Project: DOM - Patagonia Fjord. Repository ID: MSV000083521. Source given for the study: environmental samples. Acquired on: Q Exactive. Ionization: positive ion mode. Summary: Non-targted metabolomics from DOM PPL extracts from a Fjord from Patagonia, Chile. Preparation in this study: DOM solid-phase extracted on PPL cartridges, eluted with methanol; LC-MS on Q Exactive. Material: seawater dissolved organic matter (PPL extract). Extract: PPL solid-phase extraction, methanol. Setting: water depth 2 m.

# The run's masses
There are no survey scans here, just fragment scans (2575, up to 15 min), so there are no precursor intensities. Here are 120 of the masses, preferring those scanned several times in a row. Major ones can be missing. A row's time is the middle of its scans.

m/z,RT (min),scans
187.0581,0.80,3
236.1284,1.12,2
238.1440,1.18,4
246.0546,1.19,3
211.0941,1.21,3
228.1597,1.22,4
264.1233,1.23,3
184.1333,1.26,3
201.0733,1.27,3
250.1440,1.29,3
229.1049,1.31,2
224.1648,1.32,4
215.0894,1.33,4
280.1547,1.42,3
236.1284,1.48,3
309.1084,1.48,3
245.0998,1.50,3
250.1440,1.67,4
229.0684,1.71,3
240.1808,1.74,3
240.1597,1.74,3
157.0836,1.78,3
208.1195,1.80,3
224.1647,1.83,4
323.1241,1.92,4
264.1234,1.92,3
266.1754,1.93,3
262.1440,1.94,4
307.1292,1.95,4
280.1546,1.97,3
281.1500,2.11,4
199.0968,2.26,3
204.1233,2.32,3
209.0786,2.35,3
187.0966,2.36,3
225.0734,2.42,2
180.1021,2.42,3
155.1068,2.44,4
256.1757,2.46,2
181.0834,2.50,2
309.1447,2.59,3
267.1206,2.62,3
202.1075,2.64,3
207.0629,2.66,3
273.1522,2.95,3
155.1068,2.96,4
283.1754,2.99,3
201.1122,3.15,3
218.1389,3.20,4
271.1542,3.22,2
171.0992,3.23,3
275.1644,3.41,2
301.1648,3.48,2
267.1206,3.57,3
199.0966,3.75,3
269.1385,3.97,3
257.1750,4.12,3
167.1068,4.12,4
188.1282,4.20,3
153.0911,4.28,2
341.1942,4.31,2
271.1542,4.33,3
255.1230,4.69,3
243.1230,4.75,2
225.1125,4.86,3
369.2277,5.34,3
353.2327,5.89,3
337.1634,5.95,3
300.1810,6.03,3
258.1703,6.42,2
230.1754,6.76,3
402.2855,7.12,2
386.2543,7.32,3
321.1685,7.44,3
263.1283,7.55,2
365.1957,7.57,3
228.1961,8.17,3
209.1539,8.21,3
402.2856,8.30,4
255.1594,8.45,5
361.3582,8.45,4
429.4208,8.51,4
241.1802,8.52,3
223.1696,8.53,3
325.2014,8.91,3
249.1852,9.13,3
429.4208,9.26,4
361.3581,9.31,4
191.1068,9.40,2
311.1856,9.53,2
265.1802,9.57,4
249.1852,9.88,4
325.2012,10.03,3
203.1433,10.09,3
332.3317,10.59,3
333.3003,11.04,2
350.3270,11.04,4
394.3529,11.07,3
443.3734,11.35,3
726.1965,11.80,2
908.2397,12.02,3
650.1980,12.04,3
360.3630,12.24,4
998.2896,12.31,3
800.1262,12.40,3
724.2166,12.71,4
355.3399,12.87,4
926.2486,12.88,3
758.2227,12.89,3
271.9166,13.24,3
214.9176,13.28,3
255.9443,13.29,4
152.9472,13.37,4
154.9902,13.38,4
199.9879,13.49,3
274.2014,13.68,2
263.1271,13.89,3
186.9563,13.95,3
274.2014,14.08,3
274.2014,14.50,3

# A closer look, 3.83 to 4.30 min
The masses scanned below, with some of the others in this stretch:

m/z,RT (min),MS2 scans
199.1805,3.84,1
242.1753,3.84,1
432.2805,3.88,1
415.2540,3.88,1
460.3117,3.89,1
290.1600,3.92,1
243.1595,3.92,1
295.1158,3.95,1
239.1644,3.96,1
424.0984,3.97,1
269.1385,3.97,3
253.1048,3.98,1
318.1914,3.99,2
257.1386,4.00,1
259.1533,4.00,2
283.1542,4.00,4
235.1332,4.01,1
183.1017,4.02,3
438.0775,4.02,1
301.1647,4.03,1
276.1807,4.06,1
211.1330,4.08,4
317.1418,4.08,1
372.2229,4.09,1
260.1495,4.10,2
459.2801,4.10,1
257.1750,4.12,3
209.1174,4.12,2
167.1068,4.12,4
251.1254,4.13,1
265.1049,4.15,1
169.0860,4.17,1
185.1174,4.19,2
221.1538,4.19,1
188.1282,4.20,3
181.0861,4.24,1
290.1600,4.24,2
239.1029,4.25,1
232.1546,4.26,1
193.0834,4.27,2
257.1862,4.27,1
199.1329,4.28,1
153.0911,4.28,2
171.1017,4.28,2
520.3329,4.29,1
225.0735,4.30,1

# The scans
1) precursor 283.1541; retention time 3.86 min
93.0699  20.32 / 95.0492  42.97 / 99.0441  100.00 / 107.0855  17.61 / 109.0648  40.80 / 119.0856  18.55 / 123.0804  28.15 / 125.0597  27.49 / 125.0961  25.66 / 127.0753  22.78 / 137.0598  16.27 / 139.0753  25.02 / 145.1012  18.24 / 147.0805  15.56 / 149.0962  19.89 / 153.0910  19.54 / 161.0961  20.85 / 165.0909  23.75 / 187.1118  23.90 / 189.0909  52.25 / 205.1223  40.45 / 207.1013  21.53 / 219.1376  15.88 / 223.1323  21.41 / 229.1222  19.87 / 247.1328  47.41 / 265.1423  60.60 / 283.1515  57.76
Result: Losses from the precursor: H2O to 265.1423, 2 H2O to 247.1328, 3 H2O to 229.1222, C2H4O2 to 223.1323. Low-mass fragments fit 153.0910 C9H13O2+, 145.1012 C11H13+, 139.0753 C8H11O2+, 137.0598 C8H9O2+, 127.0753 C7H11O2+, 125.0961 C8H13O+, 125.0597 C7H9O2+, 119.0856 C9H11+, 109.0648 C7H9O+, 107.0855 C8H11+, 99.0441 C5H7O2+, 95.0492 C6H7O+, 93.0699 C7H9+.

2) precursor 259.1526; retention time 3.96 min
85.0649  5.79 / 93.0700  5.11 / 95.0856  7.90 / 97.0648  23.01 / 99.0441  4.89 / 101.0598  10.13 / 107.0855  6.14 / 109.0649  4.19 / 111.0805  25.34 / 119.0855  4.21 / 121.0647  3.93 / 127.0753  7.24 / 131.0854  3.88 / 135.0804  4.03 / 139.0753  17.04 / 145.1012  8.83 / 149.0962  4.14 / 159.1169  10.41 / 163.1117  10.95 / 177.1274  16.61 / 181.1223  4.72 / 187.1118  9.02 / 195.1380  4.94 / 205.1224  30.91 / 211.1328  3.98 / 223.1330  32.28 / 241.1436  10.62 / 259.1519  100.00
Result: Best ion formula, uncertain: C11H24NaO5+. This ion alone may not settle the call. Estimated probability 0.56.
Peak assignments:
- 259.1519: C11H24NaO5+ (precursor)
- 181.1223: C11H17O2+
- 163.1117: C11H15O+
- 139.0753: C8H11O2+
- 131.0854: C10H11+
- 127.0753: C7H11O2+
- 121.0647: C8H9O+
- 119.0855: C9H11+
- 111.0805: C7H11O+
- 109.0649: C7H9O+
- 107.0855: C8H11+
- 101.0598: C5H9O2+
- 99.0441: C5H7O2+
- 97.0648: C6H9O+
- 95.0856: C7H11+
- 93.0700: C7H9+
- 85.0649: C5H9O+

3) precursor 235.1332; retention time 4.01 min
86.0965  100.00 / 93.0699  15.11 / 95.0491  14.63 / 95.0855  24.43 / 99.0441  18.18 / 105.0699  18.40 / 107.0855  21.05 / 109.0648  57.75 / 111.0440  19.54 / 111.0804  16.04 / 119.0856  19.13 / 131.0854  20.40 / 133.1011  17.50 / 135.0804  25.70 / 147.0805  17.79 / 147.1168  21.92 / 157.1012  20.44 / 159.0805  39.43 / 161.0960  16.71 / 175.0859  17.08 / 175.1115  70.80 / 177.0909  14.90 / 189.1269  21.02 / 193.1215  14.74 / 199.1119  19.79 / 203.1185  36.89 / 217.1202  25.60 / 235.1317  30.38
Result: Losses from the precursor: 2 H2O to 199.1119, C2H2O to 193.1215, CH2O2 to 189.1269, C2H4O2 to 175.1115. Low-mass fragments fit 157.1012 C12H13+, 147.1168 C11H15+, 131.0854 C10H11+, 119.0856 C9H11+, 111.0804 C7H11O+, 111.0440 C6H7O2+, 109.0648 C7H9O+, 107.0855 C8H11+, 105.0699 C8H9+, 99.0441 C5H7O2+, 95.0855 C7H11+, 95.0491 C6H7O+, 93.0699 C7H9+, 86.0965 C5H12N+. Often a marker: 86.0965 (leucine or isoleucine immonium); isomers are possible.

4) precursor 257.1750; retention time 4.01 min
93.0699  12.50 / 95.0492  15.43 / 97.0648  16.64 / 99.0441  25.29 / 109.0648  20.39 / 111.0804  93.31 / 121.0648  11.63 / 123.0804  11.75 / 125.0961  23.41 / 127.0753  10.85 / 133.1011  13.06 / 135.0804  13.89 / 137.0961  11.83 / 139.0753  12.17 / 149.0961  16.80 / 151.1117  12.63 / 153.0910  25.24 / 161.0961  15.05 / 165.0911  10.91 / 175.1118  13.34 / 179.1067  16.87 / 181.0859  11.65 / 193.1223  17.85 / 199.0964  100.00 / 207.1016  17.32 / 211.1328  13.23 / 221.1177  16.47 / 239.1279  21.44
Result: The ion is C14H25O4+. Estimated probability 0.94.
Peak assignments:
- 211.1328: C12H19O3+ loss of C2H6O
- 199.0964: C10H15O4+ loss of C4H10
- 193.1223: C12H17O2+
- 179.1067: C11H15O2+
- 175.1118: C12H15O+
- 161.0961: C11H13O+
- 153.0910: C9H13O2+
- 151.1117: C10H15O+
- 139.0753: C8H11O2+
- 137.0961: C9H13O+
- 127.0753: C7H11O2+
- 125.0961: C8H13O+
- 121.0648: C8H9O+
- 111.0804: C7H11O+
- 109.0648: C7H9O+
- 99.0441: C5H7O2+
- 97.0648: C6H9O+
- 95.0492: C6H7O+
- 93.0699: C7H9+

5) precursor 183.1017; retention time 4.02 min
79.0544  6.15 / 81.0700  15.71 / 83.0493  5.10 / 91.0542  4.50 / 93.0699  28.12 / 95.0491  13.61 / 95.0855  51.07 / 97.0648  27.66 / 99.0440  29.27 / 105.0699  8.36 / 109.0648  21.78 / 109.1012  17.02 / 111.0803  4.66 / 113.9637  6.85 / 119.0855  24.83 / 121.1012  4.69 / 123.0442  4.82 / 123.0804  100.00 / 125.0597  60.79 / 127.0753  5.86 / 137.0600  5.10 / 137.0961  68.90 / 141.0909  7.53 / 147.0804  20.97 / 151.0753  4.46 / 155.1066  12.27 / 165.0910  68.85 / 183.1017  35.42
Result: The ion is C10H15O3+. Estimated probability 1.00.
Peak assignments:
- 183.1017: C10H15O3+ (precursor)
- 165.0910: C10H13O2+ loss of H2O
- 155.1066: C9H15O2+ loss of CO
- 151.0753: C9H11O2+ loss of CH4O
- 147.0804: C10H11O+ loss of 2 H2O
- 141.0909: C8H13O2+ loss of C2H2O
- 137.0961: C9H13O+ loss of CH2O2
- 137.0600: C8H9O2+ loss of C2H6O
- 127.0753: C7H11O2+ loss of C3H4O
- 125.0597: C7H9O2+ loss of C3H6O
- 123.0442: C7H7O2+ loss of C3H8O
- 119.0855: C9H11+ loss of CH2O2 + H2O
- 111.0803: C7H11O+ loss of C3H4O2
- 109.1012: C8H13+ loss of C2H2O3
- 109.0648: C7H9O+ loss of C3H6O2
- 105.0699: C8H9+ loss of C2H6O3
- 99.0440: C5H7O2+ loss of C5H8O
- 97.0648: C6H9O+ loss of C4H6O2
- 95.0855: C7H11+ loss of C3H4O3
- 95.0491: C6H7O+ loss of C4H8O2
- 93.0699: C7H9+ loss of C3H6O3
- 91.0542: C7H7+ loss of C3H8O3
- 83.0493: C5H7O+
- 81.0700: C6H9+
- 79.0544: C6H7+

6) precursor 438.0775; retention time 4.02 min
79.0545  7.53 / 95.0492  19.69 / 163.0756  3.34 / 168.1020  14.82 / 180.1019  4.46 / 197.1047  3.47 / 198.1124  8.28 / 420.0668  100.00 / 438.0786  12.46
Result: Losses from the precursor: H2O to 420.0668. Low-mass fragments fit 168.1020 C9H14NO2+, 95.0492 C6H7O+, 79.0545 C6H7+. Tentative formulas, best first: C13H22NNaO12P+ 0.41; C14H22ClNNaO11+ 0.22; C24H17NNaO4S+ 0.09.

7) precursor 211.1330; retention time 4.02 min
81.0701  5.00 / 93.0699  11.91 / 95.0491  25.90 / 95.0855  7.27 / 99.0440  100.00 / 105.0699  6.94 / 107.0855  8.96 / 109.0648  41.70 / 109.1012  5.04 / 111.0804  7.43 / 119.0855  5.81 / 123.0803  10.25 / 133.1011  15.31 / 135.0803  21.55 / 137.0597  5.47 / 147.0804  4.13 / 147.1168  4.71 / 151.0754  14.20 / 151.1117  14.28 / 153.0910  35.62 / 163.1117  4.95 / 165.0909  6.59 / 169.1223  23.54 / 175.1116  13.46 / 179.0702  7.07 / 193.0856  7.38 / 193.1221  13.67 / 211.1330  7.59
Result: The ion is C12H19O3+. Estimated probability 1.00.
Peak assignments:
- 211.1330: C12H19O3+ (precursor)
- 193.1221: C12H17O2+ loss of H2O
- 175.1116: C12H15O+ loss of 2 H2O
- 169.1223: C10H17O2+ loss of C2H2O
- 165.0909: C10H13O2+ loss of C2H6O
- 163.1117: C11H15O+ loss of CH4O2
- 153.0910: C9H13O2+ loss of C3H6O
- 151.1117: C10H15O+ loss of C2H4O2
- 151.0754: C9H11O2+ loss of C3H8O
- 147.1168: C11H15+ loss of CH2O2 + H2O
- 147.0804: C10H11O+
- 137.0597: C8H9O2+ loss of C4H10O
- 119.0855: C9H11+ loss of C3H8O3
- 111.0804: C7H11O+
- 109.1012: C8H13+
- 109.0648: C7H9O+
- 107.0855: C8H11+
- 105.0699: C8H9+
- 99.0440: C5H7O2+
- 95.0855: C7H11+
- 95.0491: C6H7O+
- 93.0699: C7H9+
- 81.0701: C6H9+

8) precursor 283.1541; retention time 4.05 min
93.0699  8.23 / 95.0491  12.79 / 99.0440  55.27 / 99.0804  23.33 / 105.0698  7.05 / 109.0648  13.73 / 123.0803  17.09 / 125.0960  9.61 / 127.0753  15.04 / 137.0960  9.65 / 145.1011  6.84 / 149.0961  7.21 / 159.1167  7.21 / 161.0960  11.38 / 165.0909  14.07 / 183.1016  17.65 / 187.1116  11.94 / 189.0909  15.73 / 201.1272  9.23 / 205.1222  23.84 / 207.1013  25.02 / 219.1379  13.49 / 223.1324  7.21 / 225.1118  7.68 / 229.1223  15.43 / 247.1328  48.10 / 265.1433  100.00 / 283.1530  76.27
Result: The ion is C15H23O5+. This ion alone may not settle the call. Estimated probability 0.98.
Peak assignments:
- 283.1530: C15H23O5+ (precursor)
- 265.1433: C15H21O4+ loss of H2O
- 247.1328: C15H19O3+ loss of 2 H2O
- 229.1223: C15H17O2+ loss of 3 H2O
- 225.1118: C12H17O4+ loss of C3H6O
- 223.1324: C13H19O3+ loss of C2H4O2
- 219.1379: C14H19O2+ loss of CH2O2 + H2O
- 207.1013: C12H15O3+ loss of C3H8O2
- 205.1222: C13H17O2+ loss of C2H6O3
- 201.1272: C14H17O+
- 189.0909: C12H13O2+
- 187.1116: C13H15O+
- 183.1016: C10H15O3+
- 165.0909: C10H13O2+
- 161.0960: C11H13O+
- 159.1167: C12H15+
- 145.1011: C11H13+
- 137.0960: C9H13O+
- 127.0753: C7H11O2+
- 125.0960: C8H13O+
- 109.0648: C7H9O+
- 105.0698: C8H9+
- 99.0804: C6H11O+
- 99.0440: C5H7O2+
- 95.0491: C6H7O+
- 93.0699: C7H9+

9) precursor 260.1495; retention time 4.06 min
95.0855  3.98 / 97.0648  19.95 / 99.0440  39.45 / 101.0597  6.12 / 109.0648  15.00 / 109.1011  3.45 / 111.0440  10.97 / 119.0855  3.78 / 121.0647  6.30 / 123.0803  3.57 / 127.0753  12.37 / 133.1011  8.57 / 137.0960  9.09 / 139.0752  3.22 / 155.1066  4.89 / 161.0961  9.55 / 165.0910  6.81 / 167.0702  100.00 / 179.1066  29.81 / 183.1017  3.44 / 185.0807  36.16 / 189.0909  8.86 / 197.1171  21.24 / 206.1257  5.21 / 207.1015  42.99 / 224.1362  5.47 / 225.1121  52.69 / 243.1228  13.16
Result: The ion is C12H22NO5+. Estimated probability 1.00.
Peak assignments:
- 243.1228: C12H19O5+ loss of NH3
- 225.1121: C12H17O4+ loss of H2O + NH3
- 207.1015: C12H15O3+ loss of 2 H2O + NH3
- 197.1171: C11H17O3+ loss of CH5NO2
- 189.0909: C12H13O2+
- 185.0807: C9H13O4+ loss of C3H9NO
- 179.1066: C11H15O2+
- 167.0702: C9H11O3+
- 165.0910: C10H13O2+
- 161.0961: C11H13O+
- 155.1066: C9H15O2+
- 137.0960: C9H13O+
- 127.0753: C7H11O2+
- 121.0647: C8H9O+
- 111.0440: C6H7O2+
- 109.0648: C7H9O+
- 101.0597: C5H9O2+
- 99.0440: C5H7O2+
- 97.0648: C6H9O+

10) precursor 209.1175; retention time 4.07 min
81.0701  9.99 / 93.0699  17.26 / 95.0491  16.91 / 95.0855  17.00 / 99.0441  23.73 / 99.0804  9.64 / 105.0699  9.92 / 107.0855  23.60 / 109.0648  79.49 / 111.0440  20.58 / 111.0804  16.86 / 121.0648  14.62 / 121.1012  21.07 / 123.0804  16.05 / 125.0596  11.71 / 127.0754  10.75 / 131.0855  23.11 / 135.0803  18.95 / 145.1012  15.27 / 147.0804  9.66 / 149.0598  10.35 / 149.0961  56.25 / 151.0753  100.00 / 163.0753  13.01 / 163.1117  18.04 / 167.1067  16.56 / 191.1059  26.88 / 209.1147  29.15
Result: The ion is C12H17O3+. Estimated probability 1.00.
Peak assignments:
- 191.1059: C12H15O2+ loss of H2O
- 167.1067: C10H15O2+ loss of C2H2O
- 163.1117: C11H15O+ loss of CH2O2
- 163.0753: C10H11O2+ loss of C2H6O
- 151.0753: C9H11O2+ loss of C3H6O
- 149.0598: C9H9O2+ loss of C3H8O
- 147.0804: C10H11O+ loss of C2H6O2
- 145.1012: C11H13+ loss of CH2O2 + H2O
- 131.0855: C10H11+ loss of C2H6O3
- 127.0754: C7H11O2+ loss of C5H6O
- 125.0596: C7H9O2+ loss of C5H8O
- 121.0648: C8H9O+ loss of C4H8O2
- 111.0804: C7H11O+ loss of C5H6O2
- 111.0440: C6H7O2+ loss of C6H10O
- 109.0648: C7H9O+
- 107.0855: C8H11+
- 105.0699: C8H9+
- 99.0804: C6H11O+
- 99.0441: C5H7O2+
- 95.0855: C7H11+
- 95.0491: C6H7O+
- 93.0699: C7H9+
- 81.0701: C6H9+

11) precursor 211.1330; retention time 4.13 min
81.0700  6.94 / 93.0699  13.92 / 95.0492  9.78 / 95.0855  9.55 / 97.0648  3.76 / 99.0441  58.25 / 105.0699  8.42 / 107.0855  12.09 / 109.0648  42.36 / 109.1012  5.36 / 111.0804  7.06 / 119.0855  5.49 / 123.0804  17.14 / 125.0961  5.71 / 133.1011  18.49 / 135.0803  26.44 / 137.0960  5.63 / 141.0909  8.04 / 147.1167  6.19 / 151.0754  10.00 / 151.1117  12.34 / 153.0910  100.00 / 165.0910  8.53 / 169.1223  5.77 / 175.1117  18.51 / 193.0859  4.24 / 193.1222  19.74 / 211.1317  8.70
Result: The ion is C12H19O3+. Estimated probability 1.00.
Peak assignments:
- 211.1317: C12H19O3+ (precursor)
- 193.1222: C12H17O2+ loss of H2O
- 175.1117: C12H15O+ loss of 2 H2O
- 169.1223: C10H17O2+ loss of C2H2O
- 165.0910: C10H13O2+ loss of C2H6O
- 153.0910: C9H13O2+ loss of C3H6O
- 151.1117: C10H15O+ loss of C2H4O2
- 151.0754: C9H11O2+ loss of C3H8O
- 147.1167: C11H15+ loss of CH2O2 + H2O
- 141.0909: C8H13O2+ loss of C4H6O
- 137.0960: C9H13O+ loss of C3H6O2
- 125.0961: C8H13O+ loss of C4H6O2
- 119.0855: C9H11+ loss of C3H8O3
- 111.0804: C7H11O+
- 109.1012: C8H13+
- 109.0648: C7H9O+
- 107.0855: C8H11+
- 105.0699: C8H9+
- 99.0441: C5H7O2+
- 95.0855: C7H11+
- 95.0492: C6H7O+
- 93.0699: C7H9+
- 81.0700: C6H9+

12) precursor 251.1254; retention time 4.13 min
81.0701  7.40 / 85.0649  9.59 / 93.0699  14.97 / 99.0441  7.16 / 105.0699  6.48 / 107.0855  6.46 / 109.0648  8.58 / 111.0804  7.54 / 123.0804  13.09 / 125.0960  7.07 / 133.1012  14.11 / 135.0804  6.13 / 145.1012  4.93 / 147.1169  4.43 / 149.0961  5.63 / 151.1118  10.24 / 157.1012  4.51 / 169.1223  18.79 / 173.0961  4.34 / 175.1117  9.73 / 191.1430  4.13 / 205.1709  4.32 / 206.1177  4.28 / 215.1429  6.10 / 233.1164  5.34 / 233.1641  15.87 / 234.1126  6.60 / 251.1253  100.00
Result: Likely formula C12H20O4 ([M+Na]+, ion C12H20NaO4+). Estimated probability 0.77.
Peak assignments:
- 251.1253: C12H20NaO4+ (precursor)
- 175.1117: C12H15O+
- 173.0961: C12H13O+
- 169.1223: C10H17O2+ loss of C2H3NaO2
- 157.1012: C12H13+
- 151.1118: C10H15O+
- 147.1169: C11H15+
- 145.1012: C11H13+
- 125.0960: C8H13O+
- 111.0804: C7H11O+
- 109.0648: C7H9O+
- 107.0855: C8H11+
- 105.0699: C8H9+
- 99.0441: C5H7O2+
- 93.0699: C7H9+
- 85.0649: C5H9O+
- 81.0701: C6H9+

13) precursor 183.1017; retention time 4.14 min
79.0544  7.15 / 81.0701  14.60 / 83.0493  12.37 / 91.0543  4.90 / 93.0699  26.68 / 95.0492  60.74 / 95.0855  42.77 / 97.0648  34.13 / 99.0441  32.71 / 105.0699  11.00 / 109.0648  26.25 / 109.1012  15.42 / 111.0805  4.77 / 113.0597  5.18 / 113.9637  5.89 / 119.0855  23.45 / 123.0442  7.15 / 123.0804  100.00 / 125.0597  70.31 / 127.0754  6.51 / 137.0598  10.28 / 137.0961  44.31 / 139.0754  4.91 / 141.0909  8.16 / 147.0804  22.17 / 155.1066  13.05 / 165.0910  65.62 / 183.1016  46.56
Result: The ion is C10H15O3+. Estimated probability 1.00.
Peak assignments:
- 183.1016: C10H15O3+ (precursor)
- 165.0910: C10H13O2+ loss of H2O
- 155.1066: C9H15O2+ loss of CO
- 147.0804: C10H11O+ loss of 2 H2O
- 141.0909: C8H13O2+ loss of C2H2O
- 139.0754: C8H11O2+ loss of C2H4O
- 137.0961: C9H13O+ loss of CH2O2
- 137.0598: C8H9O2+ loss of C2H6O
- 127.0754: C7H11O2+ loss of C3H4O
- 125.0597: C7H9O2+ loss of C3H6O
- 123.0442: C7H7O2+ loss of C3H8O
- 119.0855: C9H11+ loss of CH2O2 + H2O
- 113.0597: C6H9O2+ loss of C4H6O
- 111.0805: C7H11O+ loss of C3H4O2
- 109.1012: C8H13+ loss of C2H2O3
- 109.0648: C7H9O+ loss of C3H6O2
- 105.0699: C8H9+ loss of C2H6O3
- 99.0441: C5H7O2+ loss of C5H8O
- 97.0648: C6H9O+ loss of C4H6O2
- 95.0855: C7H11+ loss of C3H4O3
- 95.0492: C6H7O+ loss of C4H8O2
- 93.0699: C7H9+ loss of C3H6O3
- 91.0543: C7H7+ loss of C3H8O3
- 83.0493: C5H7O+
- 81.0701: C6H9+
- 79.0544: C6H7+

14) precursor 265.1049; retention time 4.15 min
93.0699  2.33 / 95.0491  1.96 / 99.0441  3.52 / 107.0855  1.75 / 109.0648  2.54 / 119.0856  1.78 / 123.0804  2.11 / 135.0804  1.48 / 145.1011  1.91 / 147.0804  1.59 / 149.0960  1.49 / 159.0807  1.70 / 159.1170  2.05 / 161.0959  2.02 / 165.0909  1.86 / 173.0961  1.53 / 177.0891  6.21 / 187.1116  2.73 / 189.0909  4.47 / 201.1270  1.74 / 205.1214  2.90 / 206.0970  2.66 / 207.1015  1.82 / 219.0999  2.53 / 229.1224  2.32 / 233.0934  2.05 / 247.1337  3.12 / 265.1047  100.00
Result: Likely formula C12H18O5 ([M+Na]+, ion C12H18NaO5+). Estimated probability 0.79.
Peak assignments:
- 265.1047: C12H18NaO5+ (precursor)
- 219.0999: C11H16NaO3+ loss of CH2O2
- 207.1015: C12H15O3+
- 189.0909: C12H13O2+
- 177.0891: C9H14NaO2+ loss of C3H4O3
- 173.0961: C12H13O+
- 165.0909: C10H13O2+
- 161.0959: C11H13O+
- 159.0807: C11H11O+
- 147.0804: C10H11O+
- 145.1011: C11H13+
- 119.0856: C9H11+
- 109.0648: C7H9O+
- 107.0855: C8H11+
- 99.0441: C5H7O2+
- 95.0491: C6H7O+
- 93.0699: C7H9+

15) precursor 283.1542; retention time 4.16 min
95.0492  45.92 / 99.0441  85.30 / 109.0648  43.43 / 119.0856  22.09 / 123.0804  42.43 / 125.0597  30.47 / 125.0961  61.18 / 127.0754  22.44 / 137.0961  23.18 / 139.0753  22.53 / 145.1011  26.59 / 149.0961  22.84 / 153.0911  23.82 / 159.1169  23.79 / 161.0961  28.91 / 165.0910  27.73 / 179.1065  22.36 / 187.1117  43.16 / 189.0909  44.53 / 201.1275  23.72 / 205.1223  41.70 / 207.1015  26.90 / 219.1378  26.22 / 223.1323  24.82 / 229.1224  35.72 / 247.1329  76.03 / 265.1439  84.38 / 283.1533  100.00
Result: The ion is C15H23O5+. Estimated probability 1.00.
Peak assignments:
- 283.1533: C15H23O5+ (precursor)
- 265.1439: C15H21O4+ loss of H2O
- 247.1329: C15H19O3+ loss of 2 H2O
- 229.1224: C15H17O2+ loss of 3 H2O
- 223.1323: C13H19O3+ loss of C2H4O2
- 219.1378: C14H19O2+ loss of CH2O2 + H2O
- 207.1015: C12H15O3+ loss of C3H8O2
- 205.1223: C13H17O2+ loss of C2H6O3
- 201.1275: C14H17O+
- 189.0909: C12H13O2+
- 187.1117: C13H15O+
- 179.1065: C11H15O2+
- 165.0910: C10H13O2+
- 161.0961: C11H13O+
- 159.1169: C12H15+
- 153.0911: C9H13O2+
- 145.1011: C11H13+
- 139.0753: C8H11O2+
- 137.0961: C9H13O+
- 127.0754: C7H11O2+
- 125.0961: C8H13O+
- 125.0597: C7H9O2+
- 119.0856: C9H11+
- 109.0648: C7H9O+
- 99.0441: C5H7O2+
- 95.0492: C6H7O+

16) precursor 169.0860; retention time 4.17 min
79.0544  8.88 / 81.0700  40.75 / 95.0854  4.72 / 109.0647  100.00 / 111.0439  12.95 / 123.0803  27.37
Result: Level 3: related to the [M+H-H2O]+ ion of Vanylglycol, COc1cc(C(O)CO)ccc1O, with +H2 (+2.0157 Da). 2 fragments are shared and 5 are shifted. Ion formula C9H13O3+. Treat the relationship as a lead only.
Peak assignments:
- 111.0439: C6H7O2+ loss of C3H6O
- 109.0647: C7H9O+ loss of C2H4O2
- 81.0700: C6H9+ loss of C3H4O3
- 79.0544: C6H7+ loss of C3H6O3

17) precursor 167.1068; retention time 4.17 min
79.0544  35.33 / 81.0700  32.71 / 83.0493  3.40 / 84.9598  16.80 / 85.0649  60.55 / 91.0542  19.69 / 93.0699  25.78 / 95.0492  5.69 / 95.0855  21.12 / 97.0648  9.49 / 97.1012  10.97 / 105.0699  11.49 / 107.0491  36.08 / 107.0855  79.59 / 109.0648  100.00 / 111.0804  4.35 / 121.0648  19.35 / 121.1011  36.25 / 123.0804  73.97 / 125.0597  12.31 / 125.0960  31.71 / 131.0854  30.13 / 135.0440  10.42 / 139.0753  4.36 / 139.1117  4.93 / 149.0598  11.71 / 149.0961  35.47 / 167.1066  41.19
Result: The ion is C10H15O2+. Estimated probability 1.00.
Peak assignments:
- 167.1066: C10H15O2+ (precursor)
- 139.1117: C9H15O+ loss of CO
- 139.0753: C8H11O2+ loss of C2H4
- 131.0854: C10H11+ loss of 2 H2O
- 125.0960: C8H13O+ loss of C2H2O
- 125.0597: C7H9O2+ loss of C3H6
- 121.0648: C8H9O+ loss of C2H6O
- 111.0804: C7H11O+ loss of C3H4O
- 109.0648: C7H9O+ loss of C3H6O
- 107.0855: C8H11+ loss of C2H4O2
- 107.0491: C7H7O+ loss of C3H8O
- 105.0699: C8H9+ loss of C2H6O2
- 97.1012: C7H13+ loss of C3H2O2
- 97.0648: C6H9O+ loss of C4H6O
- 95.0855: C7H11+ loss of C3H4O2
- 95.0492: C6H7O+ loss of C4H8O
- 93.0699: C7H9+ loss of C3H6O2
- 91.0542: C7H7+ loss of C3H8O2
- 85.0649: C5H9O+ loss of C5H6O
- 81.0700: C6H9+ loss of C4H6O2
- 79.0544: C6H7+ loss of C4H8O2

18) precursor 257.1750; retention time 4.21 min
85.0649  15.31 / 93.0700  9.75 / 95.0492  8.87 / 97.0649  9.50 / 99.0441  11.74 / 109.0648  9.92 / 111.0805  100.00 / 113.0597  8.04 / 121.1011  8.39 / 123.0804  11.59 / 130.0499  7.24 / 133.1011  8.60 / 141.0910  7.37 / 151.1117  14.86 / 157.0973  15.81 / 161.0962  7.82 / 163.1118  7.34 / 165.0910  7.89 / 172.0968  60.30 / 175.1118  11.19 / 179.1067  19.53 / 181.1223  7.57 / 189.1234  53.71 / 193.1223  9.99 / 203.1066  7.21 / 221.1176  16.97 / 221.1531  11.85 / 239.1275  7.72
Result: The ion is C14H25O4+. This ion alone may not settle the call. Estimated probability 0.97.
Peak assignments:
- 221.1531: C14H21O2+ loss of 2 H2O
- 193.1223: C12H17O2+
- 181.1223: C11H17O2+ loss of C3H8O2
- 179.1067: C11H15O2+
- 175.1118: C12H15O+
- 163.1118: C11H15O+
- 161.0962: C11H13O+
- 151.1117: C10H15O+
- 141.0910: C8H13O2+
- 113.0597: C6H9O2+
- 111.0805: C7H11O+
- 109.0648: C7H9O+
- 99.0441: C5H7O2+
- 97.0649: C6H9O+
- 95.0492: C6H7O+
- 93.0700: C7H9+
- 85.0649: C5H9O+

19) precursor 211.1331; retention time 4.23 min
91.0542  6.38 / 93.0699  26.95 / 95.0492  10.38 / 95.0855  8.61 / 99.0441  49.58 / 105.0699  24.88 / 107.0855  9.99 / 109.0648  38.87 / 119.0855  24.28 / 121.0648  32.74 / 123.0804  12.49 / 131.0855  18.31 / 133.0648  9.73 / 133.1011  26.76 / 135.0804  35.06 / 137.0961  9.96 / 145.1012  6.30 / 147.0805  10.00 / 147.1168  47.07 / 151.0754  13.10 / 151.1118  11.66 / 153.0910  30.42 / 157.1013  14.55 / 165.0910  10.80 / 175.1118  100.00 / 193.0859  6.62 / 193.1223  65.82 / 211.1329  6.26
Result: The ion is C12H19O3+. Estimated probability 1.00.
Peak assignments:
- 211.1329: C12H19O3+ (precursor)
- 193.1223: C12H17O2+ loss of H2O
- 175.1118: C12H15O+ loss of 2 H2O
- 165.0910: C10H13O2+ loss of C2H6O
- 157.1013: C12H13+ loss of 3 H2O
- 153.0910: C9H13O2+ loss of C3H6O
- 151.1118: C10H15O+ loss of C2H4O2
- 151.0754: C9H11O2+ loss of C3H8O
- 147.1168: C11H15+ loss of CH2O2 + H2O
- 147.0805: C10H11O+
- 145.1012: C11H13+
- 137.0961: C9H13O+ loss of C3H6O2
- 133.0648: C9H9O+
- 131.0855: C10H11+
- 121.0648: C8H9O+ loss of C4H10O2
- 119.0855: C9H11+ loss of C3H8O3
- 109.0648: C7H9O+
- 107.0855: C8H11+
- 105.0699: C8H9+
- 99.0441: C5H7O2+
- 95.0855: C7H11+
- 95.0492: C6H7O+
- 93.0699: C7H9+
- 91.0542: C7H7+

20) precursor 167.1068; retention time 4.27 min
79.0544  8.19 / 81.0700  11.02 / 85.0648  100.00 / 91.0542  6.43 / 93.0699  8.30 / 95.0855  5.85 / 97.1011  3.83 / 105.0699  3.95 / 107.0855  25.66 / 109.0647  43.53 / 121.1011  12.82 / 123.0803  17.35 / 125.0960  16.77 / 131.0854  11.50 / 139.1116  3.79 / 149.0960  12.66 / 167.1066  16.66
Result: The ion is C10H15O2+. Estimated probability 1.00.
Peak assignments:
- 167.1066: C10H15O2+ (precursor)
- 131.0854: C10H11+ loss of 2 H2O
- 125.0960: C8H13O+ loss of C2H2O
- 109.0647: C7H9O+ loss of C3H6O
- 107.0855: C8H11+ loss of C2H4O2
- 95.0855: C7H11+ loss of C3H4O2
- 93.0699: C7H9+ loss of C3H6O2
- 91.0542: C7H7+ loss of C3H8O2
- 85.0648: C5H9O+ loss of C5H6O
- 81.0700: C6H9+ loss of C4H6O2
- 79.0544: C6H7+ loss of C4H8O2

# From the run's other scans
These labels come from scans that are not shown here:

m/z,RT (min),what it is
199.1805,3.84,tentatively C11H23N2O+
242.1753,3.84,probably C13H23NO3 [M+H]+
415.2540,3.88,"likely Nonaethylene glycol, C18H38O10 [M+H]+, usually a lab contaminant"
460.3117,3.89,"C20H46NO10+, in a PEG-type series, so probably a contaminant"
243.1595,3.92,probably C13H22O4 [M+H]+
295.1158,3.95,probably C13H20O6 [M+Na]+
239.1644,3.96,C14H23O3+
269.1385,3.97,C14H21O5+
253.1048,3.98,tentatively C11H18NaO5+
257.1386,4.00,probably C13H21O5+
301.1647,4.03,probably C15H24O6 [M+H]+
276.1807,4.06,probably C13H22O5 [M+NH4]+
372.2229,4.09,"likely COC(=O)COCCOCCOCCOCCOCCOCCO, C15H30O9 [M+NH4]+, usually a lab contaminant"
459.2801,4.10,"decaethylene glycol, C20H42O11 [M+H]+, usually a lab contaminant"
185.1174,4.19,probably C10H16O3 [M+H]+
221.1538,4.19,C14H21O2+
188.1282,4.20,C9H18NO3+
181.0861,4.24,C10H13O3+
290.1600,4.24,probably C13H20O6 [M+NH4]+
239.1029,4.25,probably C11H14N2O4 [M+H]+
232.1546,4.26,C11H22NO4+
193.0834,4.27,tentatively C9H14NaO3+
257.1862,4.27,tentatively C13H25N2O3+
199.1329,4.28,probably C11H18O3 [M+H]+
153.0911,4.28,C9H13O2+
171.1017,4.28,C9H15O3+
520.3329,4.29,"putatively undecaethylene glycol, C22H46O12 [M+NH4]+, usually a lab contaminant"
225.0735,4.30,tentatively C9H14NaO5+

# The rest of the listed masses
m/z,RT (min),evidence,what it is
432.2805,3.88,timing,"probably [M+NH4]+ of the molecule that gives 415.2540 (likely Nonaethylene glycol), usually a lab contaminant"
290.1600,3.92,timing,probably [M+NH4]+ of the molecule that gives 295.1158 (C13H20O6)
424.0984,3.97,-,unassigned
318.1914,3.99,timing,probably [M+NH4]+ of the molecule that gives 301.1647 (C15H24O6)
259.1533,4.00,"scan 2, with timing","tentatively C11H24NaO5+, though it may just be [M+H]+ of the molecule that gives 276.1807 (C13H22O5)"
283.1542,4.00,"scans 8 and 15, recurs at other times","probably C15H23O5+ (perhaps background, or a peak's tail)"
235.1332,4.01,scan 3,unassigned
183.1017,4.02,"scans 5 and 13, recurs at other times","C10H15O3+ (perhaps background, or a peak's tail)"
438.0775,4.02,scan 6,unassigned
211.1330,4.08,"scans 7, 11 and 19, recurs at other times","C12H19O3+ (perhaps background, or a peak's tail)"
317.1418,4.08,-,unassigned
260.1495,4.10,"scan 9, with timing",probably [M+NH4]+ of the molecule that gives 265.1049 (C12H18O5)
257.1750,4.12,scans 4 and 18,C14H25O4+
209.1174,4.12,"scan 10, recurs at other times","C12H17O3+ (perhaps background, or a peak's tail)"
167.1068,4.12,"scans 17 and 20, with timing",probably [M+H-H2O]+ of the molecule that gives 185.1174 (C10H16O3)
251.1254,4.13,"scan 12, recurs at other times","probably C12H20O4 [M+Na]+ (perhaps background, or a peak's tail)"
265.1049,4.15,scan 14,probably C12H18O5 [M+Na]+
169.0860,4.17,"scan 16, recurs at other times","C9H13O3+ (perhaps background, or a peak's tail)"

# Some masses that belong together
- At 3.88 min, 2 masses probably come from one molecule, likely Nonaethylene glycol (C18H38O10), usually a lab contaminant: 415.2540 [M+H]+ and 432.2805 [M+NH4]+.
- At 3.95 min, 2 masses probably come from one molecule, C13H20O6: 295.1158 [M+Na]+ and 290.1600 [M+NH4]+.
- At 4.03 min, 2 masses probably come from one molecule, C15H24O6: 301.1647 [M+H]+ and 318.1914 [M+NH4]+.
- At 4.15 min, 2 masses probably come from one molecule, C12H18O5: 265.1049 [M+Na]+ and 260.1495 [M+NH4]+.
- At 4.19 min, 2 masses probably come from one molecule, C10H16O3: 185.1174 [M+H]+ and 167.1068 [M+H-H2O]+.